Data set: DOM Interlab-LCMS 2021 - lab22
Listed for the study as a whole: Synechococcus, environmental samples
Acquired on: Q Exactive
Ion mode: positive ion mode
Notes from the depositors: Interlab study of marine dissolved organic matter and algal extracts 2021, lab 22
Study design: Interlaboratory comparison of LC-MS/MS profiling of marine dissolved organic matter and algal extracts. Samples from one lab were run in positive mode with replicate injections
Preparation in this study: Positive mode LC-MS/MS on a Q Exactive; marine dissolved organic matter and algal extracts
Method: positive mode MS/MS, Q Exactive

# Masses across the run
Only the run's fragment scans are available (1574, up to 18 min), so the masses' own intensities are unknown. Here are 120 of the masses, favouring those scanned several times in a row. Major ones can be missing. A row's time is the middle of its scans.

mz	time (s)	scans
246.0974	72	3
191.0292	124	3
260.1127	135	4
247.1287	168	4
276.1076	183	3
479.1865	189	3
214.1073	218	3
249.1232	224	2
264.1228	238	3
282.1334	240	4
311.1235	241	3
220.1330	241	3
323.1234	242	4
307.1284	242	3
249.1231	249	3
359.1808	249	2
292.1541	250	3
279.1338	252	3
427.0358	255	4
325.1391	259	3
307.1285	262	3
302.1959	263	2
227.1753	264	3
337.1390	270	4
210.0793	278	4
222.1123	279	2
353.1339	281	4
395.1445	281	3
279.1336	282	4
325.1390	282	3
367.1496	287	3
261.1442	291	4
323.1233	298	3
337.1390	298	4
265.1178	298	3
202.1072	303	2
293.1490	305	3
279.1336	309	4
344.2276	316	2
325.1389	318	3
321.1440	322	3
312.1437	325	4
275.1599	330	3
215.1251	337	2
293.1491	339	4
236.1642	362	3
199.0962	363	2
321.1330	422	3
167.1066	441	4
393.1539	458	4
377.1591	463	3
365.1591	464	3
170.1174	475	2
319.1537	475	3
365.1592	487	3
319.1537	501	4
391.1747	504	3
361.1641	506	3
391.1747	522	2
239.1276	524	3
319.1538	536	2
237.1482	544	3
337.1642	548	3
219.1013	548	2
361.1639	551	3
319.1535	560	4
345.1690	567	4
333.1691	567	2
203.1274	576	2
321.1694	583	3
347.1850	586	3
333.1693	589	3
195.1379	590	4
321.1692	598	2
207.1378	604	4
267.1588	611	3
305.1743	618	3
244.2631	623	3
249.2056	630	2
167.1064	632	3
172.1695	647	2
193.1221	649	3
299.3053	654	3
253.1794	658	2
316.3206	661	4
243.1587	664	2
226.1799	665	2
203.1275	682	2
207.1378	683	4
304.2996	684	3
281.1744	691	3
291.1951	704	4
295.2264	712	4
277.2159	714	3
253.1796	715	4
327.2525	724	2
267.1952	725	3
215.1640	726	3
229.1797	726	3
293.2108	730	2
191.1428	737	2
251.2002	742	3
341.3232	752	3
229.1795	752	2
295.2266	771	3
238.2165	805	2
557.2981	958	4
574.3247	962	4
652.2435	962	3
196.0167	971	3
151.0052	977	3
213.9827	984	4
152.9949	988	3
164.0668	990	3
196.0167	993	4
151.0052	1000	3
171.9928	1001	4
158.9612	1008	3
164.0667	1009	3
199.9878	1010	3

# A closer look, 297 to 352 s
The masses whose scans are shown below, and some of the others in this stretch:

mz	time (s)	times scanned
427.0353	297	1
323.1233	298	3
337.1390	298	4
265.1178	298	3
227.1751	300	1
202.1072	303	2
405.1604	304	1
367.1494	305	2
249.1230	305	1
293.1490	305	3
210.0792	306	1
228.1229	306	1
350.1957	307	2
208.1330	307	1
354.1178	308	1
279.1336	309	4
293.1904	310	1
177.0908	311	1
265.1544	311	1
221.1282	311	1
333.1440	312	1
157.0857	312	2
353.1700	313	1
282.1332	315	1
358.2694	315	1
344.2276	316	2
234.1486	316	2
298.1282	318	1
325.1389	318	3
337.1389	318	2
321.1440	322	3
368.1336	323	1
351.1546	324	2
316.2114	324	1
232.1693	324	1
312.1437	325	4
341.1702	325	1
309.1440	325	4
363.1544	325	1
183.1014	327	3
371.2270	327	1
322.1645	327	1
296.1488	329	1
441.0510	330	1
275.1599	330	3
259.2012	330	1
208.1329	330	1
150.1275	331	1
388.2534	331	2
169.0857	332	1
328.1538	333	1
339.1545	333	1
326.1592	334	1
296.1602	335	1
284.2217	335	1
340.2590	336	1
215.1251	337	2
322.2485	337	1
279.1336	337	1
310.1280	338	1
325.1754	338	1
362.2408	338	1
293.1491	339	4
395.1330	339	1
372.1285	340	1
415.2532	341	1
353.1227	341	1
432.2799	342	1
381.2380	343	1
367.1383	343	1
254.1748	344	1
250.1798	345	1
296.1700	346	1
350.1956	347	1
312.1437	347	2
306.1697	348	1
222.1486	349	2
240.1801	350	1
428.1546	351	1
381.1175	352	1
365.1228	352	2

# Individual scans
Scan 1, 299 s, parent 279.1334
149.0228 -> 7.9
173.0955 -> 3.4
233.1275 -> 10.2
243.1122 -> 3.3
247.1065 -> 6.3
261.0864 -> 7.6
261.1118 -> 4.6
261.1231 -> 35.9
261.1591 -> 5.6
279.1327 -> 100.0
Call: Losses from the precursor: H2O to 261.1231, CH4O to 247.1065, CH2O2 to 233.1275. Ion C14H19N2O4+, likely [M+H]+ of C14H18N2O4; structure open.

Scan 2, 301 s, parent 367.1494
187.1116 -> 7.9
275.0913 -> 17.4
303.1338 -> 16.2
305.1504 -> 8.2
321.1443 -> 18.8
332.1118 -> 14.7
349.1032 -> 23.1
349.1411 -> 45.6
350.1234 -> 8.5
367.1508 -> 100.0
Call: Losses from the precursor: NH3 to 350.1234, H2O + NH3 to 332.1118, CH2O2 to 321.1443, CH2O2 + H2O to 303.1338. Ion C17H23N2O7+, likely [M+H]+ of C17H22N2O7; structure open. A better scan would help confirm this.
Structure candidates for C17H22N2O7 [M+H]+, most likely first: Tryptophan 2-C-mannoside, NC(Cc1c(C2OC(CO)C(O)C(O)C2O)[nH]c2ccccc12)C(=O)O 16%; COC(=O)C1=NNC(O)(C(=O)OC)C2C3OOC(C3=C3CCCCC3)C12 5%; something else 79%

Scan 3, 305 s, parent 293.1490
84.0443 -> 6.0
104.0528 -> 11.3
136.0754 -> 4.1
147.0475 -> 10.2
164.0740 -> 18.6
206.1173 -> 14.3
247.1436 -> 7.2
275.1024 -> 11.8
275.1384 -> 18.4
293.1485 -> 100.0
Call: Losses from the precursor: H2O to 275.1384, CH2O2 to 247.1436. Fragment formulas: 275.1384 C15H19N2O3+, 247.1436 C14H19N2O2+, 206.1173 C12H16NO2+, 136.0754 C8H10NO+, 84.0443 C4H6NO+. Best ion formula, uncertain: C15H21N2O4+.
Structure candidates for C15H20N2O4 [M+H]+, most likely first: Filaminast, COc1ccc(C(C)=NOC(N)=O)cc1OC1CCCC1 12%; something else 88%

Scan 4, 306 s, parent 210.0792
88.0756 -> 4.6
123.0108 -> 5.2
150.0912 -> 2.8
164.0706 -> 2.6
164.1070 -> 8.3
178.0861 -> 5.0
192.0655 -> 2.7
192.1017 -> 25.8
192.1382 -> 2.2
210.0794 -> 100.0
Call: By mass alone: 88.0756 C4H10NO+. No confident formula. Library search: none.

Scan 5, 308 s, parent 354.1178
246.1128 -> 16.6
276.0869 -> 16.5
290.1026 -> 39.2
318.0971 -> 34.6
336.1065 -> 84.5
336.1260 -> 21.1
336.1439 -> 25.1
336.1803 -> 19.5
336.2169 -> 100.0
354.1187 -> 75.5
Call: Losses from the precursor: H2O to 336.1065, 2 H2O to 318.0971, CH2O2 + H2O to 290.1026. Fragment formulas: 318.0971 C16H16NO6+, 290.1026 C15H16NO5+, 246.1128 C14H16NO3+. Ion C16H20NO8+, likely [M+H]+ of C16H19NO8; structure open.

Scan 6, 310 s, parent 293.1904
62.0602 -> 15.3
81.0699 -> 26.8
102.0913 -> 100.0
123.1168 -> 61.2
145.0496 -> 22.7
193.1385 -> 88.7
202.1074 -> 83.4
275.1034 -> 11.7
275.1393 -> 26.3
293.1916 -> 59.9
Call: By mass alone: 123.1168 C9H15+, 102.0913 C5H12NO+, 81.0699 C6H9+, 62.0602 C2H8NO+. No confident formula. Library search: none.

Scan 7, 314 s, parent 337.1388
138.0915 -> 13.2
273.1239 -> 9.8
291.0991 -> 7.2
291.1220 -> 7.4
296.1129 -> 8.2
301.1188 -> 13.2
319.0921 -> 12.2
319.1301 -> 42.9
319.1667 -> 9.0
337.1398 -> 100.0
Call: Losses from the precursor: 2 H2O to 301.1188, CH2O2 + H2O to 273.1239. The ion is C16H21N2O6+. A better scan would help confirm this.

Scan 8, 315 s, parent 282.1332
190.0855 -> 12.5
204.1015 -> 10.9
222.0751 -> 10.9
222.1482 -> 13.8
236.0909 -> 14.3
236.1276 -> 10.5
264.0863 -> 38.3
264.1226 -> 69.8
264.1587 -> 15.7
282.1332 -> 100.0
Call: Losses from the precursor: H2O to 264.1226, CH2O2 to 236.1276, C2H6O to 236.0909. Ion C14H20NO5+, likely [M+H]+ of C14H19NO5; structure open.

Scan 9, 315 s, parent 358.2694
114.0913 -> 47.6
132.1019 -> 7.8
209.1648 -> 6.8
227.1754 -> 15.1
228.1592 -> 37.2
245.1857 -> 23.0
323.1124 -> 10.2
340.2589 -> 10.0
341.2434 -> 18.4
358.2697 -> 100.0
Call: Losses from the precursor: NH3 to 341.2434, H2O to 340.2589. [M+H]+ of C18H35N3O4; best candidate, uncertain: 6-[6-(6-aminohexanoylamino)hexanoylamino]hexanoic acid, NCCCCCC(=O)NCCCCCC(=O)NCCCCCC(=O)O.
Structure candidates for C18H35N3O4 [M+H]+, most likely first: 6-[6-(6-aminohexanoylamino)hexanoylamino]hexanoic acid, NCCCCCC(=O)NCCCCCC(=O)NCCCCCC(=O)O 69%; something else 31%

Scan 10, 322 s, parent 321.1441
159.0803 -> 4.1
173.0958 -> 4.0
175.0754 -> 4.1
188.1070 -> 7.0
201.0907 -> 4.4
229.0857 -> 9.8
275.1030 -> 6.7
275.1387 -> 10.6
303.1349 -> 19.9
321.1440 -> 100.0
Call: Losses from the precursor: H2O to 303.1349, CH2O2 to 275.1387, C2H6O to 275.1030. The ion is C16H21N2O5+. A better scan would help confirm this.

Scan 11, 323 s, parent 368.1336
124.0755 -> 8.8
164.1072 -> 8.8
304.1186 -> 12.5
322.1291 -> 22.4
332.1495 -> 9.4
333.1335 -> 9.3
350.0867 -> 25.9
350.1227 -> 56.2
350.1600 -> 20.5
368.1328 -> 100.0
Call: Losses from the precursor: H2O to 350.1227, CH2O2 to 322.1291, CH2O2 + H2O to 304.1186. Ion C17H22NO8+, likely [M+H]+ of C17H21NO8; structure open.

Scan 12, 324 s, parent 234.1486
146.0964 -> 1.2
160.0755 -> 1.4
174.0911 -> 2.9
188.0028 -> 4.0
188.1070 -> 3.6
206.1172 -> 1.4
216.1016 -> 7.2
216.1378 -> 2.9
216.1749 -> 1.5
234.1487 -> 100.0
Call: Losses from the precursor: H2O to 216.1378, C2H4 to 206.1172, C2H6O to 188.1070. Best ion formula, uncertain: C14H20NO2+.

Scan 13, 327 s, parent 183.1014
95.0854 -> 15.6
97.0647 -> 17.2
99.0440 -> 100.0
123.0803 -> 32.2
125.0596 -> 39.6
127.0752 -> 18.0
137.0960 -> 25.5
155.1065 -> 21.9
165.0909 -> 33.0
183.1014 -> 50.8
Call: Ion C10H15O3+, likely [M+H]+ of C10H14O3; structure open.

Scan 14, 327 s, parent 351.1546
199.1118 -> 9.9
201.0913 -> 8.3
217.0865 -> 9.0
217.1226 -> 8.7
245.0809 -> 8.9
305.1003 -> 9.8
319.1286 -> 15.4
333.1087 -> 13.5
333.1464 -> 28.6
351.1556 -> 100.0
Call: Losses from the precursor: CH4O to 319.1286. The ion is C17H23N2O6+. A better scan would help confirm this.

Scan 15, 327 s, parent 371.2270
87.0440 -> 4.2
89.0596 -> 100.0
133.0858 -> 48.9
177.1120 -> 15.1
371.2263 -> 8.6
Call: [M+H]+ of C16H34O9: Octaethylene glycol, OCCOCCOCCOCCOCCOCCOCCOCCO.
Structure candidates for C16H34O9 [M+H]+, most likely first: Octaethylene glycol, OCCOCCOCCOCCOCCOCCOCCOCCO 92%; something else 8%

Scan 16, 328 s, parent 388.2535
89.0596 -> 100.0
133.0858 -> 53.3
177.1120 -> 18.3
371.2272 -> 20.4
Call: Comes out with scan 15, and the two masses fit one molecule, C16H34O9, as [M+H]+ there and [M+NH4]+ here. Peaks explained: 133.0858 C6H13O3+, 89.0596 C4H9O2+. [M+NH4]+ of C16H34O9: Octaethylene glycol, OCCOCCOCCOCCOCCOCCOCCOCCO.
Structure candidates for C16H34O9 [M+NH4]+, most likely first: Octaethylene glycol, OCCOCCOCCOCCOCCOCCOCCOCCO 91%; something else 9%

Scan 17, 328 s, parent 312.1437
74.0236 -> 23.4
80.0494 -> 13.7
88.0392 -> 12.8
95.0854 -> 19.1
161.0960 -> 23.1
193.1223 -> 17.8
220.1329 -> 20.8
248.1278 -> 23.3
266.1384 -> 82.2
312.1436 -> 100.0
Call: Peaks explained: 266.1384 C14H20NO4+, 248.1278 C14H18NO3+, 161.0960 C11H13O+. [M+H]+, C15H21NO6, CC(=CC=CC(C)C(=O)O)C1CNC(C(=O)O)C1CC(=O)O, 3-Pyrrolidineacetic acid, 2-carboxy-4-[(1Z,3E,5R)-5-carboxy-1-methyl-1,3-hexadien-1-yl]-, (2S,3S,4S)- [level 2]

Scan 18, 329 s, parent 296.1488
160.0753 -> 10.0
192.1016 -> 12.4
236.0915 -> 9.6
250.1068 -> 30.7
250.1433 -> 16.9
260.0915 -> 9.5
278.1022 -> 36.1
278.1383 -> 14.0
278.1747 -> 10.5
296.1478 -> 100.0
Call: Losses from the precursor: H2O to 278.1383, CH2O2 to 250.1433, C2H6O to 250.1068. The ion is C15H22NO5+.

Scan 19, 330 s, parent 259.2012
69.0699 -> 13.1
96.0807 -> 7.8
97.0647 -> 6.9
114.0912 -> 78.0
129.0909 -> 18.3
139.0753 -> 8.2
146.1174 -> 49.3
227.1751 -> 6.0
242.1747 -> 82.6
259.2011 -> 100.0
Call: Ion C13H27N2O3+, likely [M+H]+ of C13H26N2O3; structure open.
Structure candidates for C13H26N2O3 [M+H]+, most likely first: methyl 6-(6-aminohexanoylamino)hexanoate, COC(=O)CCCCCNC(=O)CCCCCN (in silico) 14%; something else 86%

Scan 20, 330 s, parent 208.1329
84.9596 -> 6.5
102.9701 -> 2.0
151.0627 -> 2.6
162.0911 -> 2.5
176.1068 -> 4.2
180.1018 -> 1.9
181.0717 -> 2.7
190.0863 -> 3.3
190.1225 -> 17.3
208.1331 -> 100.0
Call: The ion is C12H18NO2+.

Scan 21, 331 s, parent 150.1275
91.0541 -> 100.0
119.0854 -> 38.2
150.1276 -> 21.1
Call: Peaks explained: 119.0854 C9H11+, 91.0541 C7H7+. The ion is C10H16N+.

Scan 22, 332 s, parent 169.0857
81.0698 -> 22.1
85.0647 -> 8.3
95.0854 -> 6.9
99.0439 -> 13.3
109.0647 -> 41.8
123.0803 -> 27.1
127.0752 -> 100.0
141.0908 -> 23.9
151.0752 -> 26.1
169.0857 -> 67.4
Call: The ion is C9H13O3+.

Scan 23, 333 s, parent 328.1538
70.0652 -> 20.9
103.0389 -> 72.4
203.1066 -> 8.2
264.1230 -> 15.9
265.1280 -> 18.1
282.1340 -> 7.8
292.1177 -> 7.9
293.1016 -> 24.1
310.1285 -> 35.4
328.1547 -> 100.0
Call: Best ion formula, uncertain: C19H22NO4+.

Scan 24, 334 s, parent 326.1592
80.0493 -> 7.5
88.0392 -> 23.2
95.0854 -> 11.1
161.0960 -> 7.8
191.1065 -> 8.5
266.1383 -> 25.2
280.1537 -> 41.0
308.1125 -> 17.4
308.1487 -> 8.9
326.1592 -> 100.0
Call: Ion C16H24NO6+, likely [M+H]+ of C16H23NO6; structure open.

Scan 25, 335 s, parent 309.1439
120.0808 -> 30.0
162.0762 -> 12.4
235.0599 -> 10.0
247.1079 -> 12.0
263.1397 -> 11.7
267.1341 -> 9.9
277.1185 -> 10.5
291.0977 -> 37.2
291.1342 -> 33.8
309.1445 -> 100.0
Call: Losses from the precursor: H2O to 291.1342, CH4O to 277.1185, C2H2O to 267.1341, CH2O2 to 263.1397. Best ion formula, uncertain: C15H21N2O5+.

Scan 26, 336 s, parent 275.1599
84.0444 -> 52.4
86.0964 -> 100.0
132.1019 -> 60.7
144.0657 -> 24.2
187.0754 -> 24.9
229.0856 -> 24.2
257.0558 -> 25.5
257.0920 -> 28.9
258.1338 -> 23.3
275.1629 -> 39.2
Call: Fragments: 144.0657 C6H10NO3+, 132.1019 C6H14NO2+, 86.0964 C5H12N+, 84.0444 C4H6NO+. Ion C12H23N2O5+, likely [M+H]+ of C12H22N2O5; structure open. Likely class: Carboxylic acids and derivatives.

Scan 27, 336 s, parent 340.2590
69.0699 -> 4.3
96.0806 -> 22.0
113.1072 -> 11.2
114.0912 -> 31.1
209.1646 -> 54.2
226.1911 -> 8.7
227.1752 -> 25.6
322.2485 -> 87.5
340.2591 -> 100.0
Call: Losses from the precursor: H2O to 322.2485. [M+H]+ of C18H33N3O3, probably O=C1CCCCCNC(=O)CCCCCNC(=O)CCCCCN1. Likely class: Lactams.
Structure candidates for C18H33N3O3 [M+H]+, most likely first: O=C1CCCCCNC(=O)CCCCCNC(=O)CCCCCN1 75%; something else 25%

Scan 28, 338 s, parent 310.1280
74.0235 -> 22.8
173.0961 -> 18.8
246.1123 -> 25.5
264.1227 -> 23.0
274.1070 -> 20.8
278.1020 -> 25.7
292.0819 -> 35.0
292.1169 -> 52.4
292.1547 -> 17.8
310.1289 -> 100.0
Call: Ion C15H20NO6+, likely [M+H]+ of C15H19NO6; structure open.

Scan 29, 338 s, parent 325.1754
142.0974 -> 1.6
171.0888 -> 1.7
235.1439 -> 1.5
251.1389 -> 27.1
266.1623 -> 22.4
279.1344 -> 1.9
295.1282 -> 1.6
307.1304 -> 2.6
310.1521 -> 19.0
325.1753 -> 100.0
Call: Best ion formula, uncertain: C16H25N2O5+.

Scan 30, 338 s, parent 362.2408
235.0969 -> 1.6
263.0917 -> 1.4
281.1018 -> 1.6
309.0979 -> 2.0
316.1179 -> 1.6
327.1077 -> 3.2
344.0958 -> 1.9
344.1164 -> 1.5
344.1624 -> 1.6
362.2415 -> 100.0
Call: Elutes with scan 27, and together they fit one molecule, C18H33N3O3, as [M+H]+ there and [M+Na]+ here. So this ion is probably C18H33N3NaO3+.

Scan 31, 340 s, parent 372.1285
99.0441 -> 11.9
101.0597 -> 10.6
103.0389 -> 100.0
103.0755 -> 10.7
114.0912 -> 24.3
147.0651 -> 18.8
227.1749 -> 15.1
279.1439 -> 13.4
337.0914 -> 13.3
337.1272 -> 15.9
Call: The ion is C16H22NO9+.

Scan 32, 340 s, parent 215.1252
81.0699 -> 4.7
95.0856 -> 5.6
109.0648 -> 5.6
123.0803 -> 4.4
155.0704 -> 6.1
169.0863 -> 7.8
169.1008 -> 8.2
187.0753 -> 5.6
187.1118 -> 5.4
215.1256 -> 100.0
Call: The ion is C9H20NaO4+. This ion alone may not settle the call.

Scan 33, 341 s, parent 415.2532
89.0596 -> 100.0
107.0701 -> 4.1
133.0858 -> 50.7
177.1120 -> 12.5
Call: [M+H]+ of C18H38O10: Nonaethylene glycol, OCCOCCOCCOCCOCCOCCOCCOCCOCCO.
Structure candidates for C18H38O10 [M+H]+, most likely first: Nonaethylene glycol, OCCOCCOCCOCCOCCOCCOCCOCCOCCO 92%; something else 8%

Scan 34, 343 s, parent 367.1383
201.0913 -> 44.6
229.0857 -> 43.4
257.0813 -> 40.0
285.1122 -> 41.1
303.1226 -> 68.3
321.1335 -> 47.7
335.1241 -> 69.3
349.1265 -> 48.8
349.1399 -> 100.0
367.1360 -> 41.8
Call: Losses from the precursor: CH2O2 to 321.1335, CH2O2 + H2O to 303.1226. Fragment formulas: 321.1335 C17H21O6+, 303.1226 C17H19O5+, 229.0857 C14H13O3+, 201.0913 C13H13O2+. Best ion formula, uncertain: C18H23O8+.

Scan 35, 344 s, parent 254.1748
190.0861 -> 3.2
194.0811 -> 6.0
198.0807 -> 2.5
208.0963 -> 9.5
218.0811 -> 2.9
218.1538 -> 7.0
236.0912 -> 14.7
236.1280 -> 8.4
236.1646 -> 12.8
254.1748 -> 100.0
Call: Losses from the precursor: H2O to 236.1646, 2 H2O to 218.1538. Best ion formula, uncertain: C14H24NO3+.

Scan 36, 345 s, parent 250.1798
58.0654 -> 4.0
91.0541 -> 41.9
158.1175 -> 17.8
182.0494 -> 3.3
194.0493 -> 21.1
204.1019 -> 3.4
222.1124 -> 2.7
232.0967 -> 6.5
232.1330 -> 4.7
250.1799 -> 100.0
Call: Assigned product ions: 158.1175 C8H16NO2+, 91.0541 C7H7+, 58.0654 C3H8N+. The ion is C15H24NO2+.
Structure candidates, most likely first: C[N+](C)(CCCCCC(=O)O)Cc1ccccc1 as [M]+ (in silico) 9%; 8-(benzylamino)octanoic acid, O=C(O)CCCCCCCNCc1ccccc1 as [M+H]+ 3%; something else 88%

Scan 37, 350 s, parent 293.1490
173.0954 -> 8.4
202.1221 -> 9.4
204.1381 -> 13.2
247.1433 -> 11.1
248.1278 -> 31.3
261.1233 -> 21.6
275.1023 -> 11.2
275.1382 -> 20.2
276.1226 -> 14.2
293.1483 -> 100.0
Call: Ion C15H21N2O4+, likely [M+H]+ of C15H20N2O4; structure open.
Structure candidates for C15H20N2O4 [M+H]+, most likely first: Bripiodionen, CC(C)C1OC(=C2C(=O)C(CC(N)=O)N=C2O)C=CC1C 18%; Epiderstatin, CC1CC(C)C(O)=NC1=CC(=O)CC1CC(=O)N=C(O)C1 12%; something else 70%

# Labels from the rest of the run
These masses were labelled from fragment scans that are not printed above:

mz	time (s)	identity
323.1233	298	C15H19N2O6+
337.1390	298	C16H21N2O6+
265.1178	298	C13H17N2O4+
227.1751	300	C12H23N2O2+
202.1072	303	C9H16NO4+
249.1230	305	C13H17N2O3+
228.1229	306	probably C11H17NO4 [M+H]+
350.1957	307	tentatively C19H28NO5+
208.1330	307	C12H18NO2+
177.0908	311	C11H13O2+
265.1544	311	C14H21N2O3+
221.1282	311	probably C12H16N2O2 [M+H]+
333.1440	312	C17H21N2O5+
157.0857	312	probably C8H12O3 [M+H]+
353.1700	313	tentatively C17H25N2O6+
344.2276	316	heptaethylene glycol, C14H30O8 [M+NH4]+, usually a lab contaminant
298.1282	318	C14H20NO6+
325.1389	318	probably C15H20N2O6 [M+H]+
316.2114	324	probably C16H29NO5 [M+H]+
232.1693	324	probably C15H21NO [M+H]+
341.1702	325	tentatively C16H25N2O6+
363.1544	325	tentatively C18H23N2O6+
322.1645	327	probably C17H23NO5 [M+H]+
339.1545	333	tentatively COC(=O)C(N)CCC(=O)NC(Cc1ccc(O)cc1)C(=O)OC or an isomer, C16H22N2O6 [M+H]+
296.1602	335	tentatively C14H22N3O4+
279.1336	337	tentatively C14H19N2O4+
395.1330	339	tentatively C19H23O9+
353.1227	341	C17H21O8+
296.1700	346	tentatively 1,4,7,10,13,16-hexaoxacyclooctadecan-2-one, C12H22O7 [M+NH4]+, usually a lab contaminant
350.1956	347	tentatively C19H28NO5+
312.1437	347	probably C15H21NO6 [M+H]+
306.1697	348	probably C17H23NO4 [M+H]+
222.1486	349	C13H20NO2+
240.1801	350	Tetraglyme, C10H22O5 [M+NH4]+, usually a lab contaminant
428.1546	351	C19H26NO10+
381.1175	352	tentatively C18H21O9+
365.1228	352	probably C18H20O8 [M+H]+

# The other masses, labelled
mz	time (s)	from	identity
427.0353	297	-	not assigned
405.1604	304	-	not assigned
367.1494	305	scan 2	probably C17H22N2O7 [M+H]+
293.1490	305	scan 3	tentatively C15H21N2O4+
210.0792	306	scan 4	not assigned
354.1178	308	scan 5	probably C16H19NO8 [M+H]+
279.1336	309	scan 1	probably C14H18N2O4 [M+H]+
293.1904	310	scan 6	not assigned
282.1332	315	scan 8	probably C14H19NO5 [M+H]+
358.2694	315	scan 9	tentatively 6-[6-(6-aminohexanoylamino)hexanoylamino]hexanoic acid, C18H35N3O4 [M+H]+, usually a lab contaminant
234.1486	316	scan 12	tentatively C14H20NO2+
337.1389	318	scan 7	probably C16H21N2O6+
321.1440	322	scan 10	probably C16H21N2O5+
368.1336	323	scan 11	probably C17H21NO8 [M+H]+
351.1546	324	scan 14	probably C17H23N2O6+
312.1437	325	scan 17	putatively 3-Pyrrolidineacetic acid, 2-carboxy-4-[(1Z,3E,5R)-5-carboxy-1-methyl-1,3-hexadien-1-yl]-, (2S,3S,4S)-, C15H21NO6 [M+H]+
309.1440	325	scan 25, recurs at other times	tentatively C15H21N2O5+ (perhaps background, or a peak's tail)
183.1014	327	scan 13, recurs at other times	probably C10H14O3 [M+H]+ (perhaps background, or a peak's tail)
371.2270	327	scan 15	Octaethylene glycol, C16H34O9 [M+H]+, usually a lab contaminant
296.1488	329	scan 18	C15H22NO5+
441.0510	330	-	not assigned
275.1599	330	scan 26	probably C12H22N2O5 [M+H]+
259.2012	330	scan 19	probably C13H26N2O3 [M+H]+
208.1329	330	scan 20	C12H18NO2+
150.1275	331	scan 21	C10H16N+
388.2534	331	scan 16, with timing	probably [M+NH4]+ of the molecule that gives 371.2270 (Octaethylene glycol), usually a lab contaminant
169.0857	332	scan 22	C9H13O3+
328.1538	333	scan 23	tentatively C19H22NO4+
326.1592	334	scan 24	probably C16H23NO6 [M+H]+
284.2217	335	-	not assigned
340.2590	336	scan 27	likely O=C1CCCCCNC(=O)CCCCCNC(=O)CCCCCN1, C18H33N3O3 [M+H]+, usually a lab contaminant
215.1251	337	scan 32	probably C9H20NaO4+
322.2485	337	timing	probably [M+H-H2O]+ of the molecule that gives 340.2590 (likely O=C1CCCCCNC(=O)CCCCCNC(=O)CCCCCN1), usually a lab contaminant
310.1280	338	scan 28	probably C15H19NO6 [M+H]+
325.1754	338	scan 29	tentatively C16H25N2O5+
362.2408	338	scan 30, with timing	probably [M+Na]+ of the molecule that gives 340.2590 (likely O=C1CCCCCNC(=O)CCCCCNC(=O)CCCCCN1), usually a lab contaminant
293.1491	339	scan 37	probably C15H20N2O4 [M+H]+
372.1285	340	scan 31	C16H22NO9+
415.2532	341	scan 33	Nonaethylene glycol, C18H38O10 [M+H]+, usually a lab contaminant
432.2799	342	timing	probably [M+NH4]+ of the molecule that gives 415.2532 (Nonaethylene glycol), usually a lab contaminant
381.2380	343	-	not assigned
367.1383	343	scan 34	tentatively C18H23O8+
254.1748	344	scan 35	tentatively C14H24NO3+
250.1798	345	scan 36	C15H24NO2+

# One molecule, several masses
- At 327 s, 2 masses probably come from one molecule, Octaethylene glycol (C16H34O9), usually a lab contaminant: 371.2270 [M+H]+ and 388.2534 [M+NH4]+.
- At 336 s, 3 masses probably come from one molecule, likely O=C1CCCCCNC(=O)CCCCCNC(=O)CCCCCN1 (C18H33N3O3), usually a lab contaminant: 340.2590 [M+H]+, 362.2408 [M+Na]+ and 322.2485 [M+H-H2O]+.
- At 341 s, 2 masses probably come from one molecule, Nonaethylene glycol (C18H38O10), usually a lab contaminant: 415.2532 [M+H]+ and 432.2799 [M+NH4]+.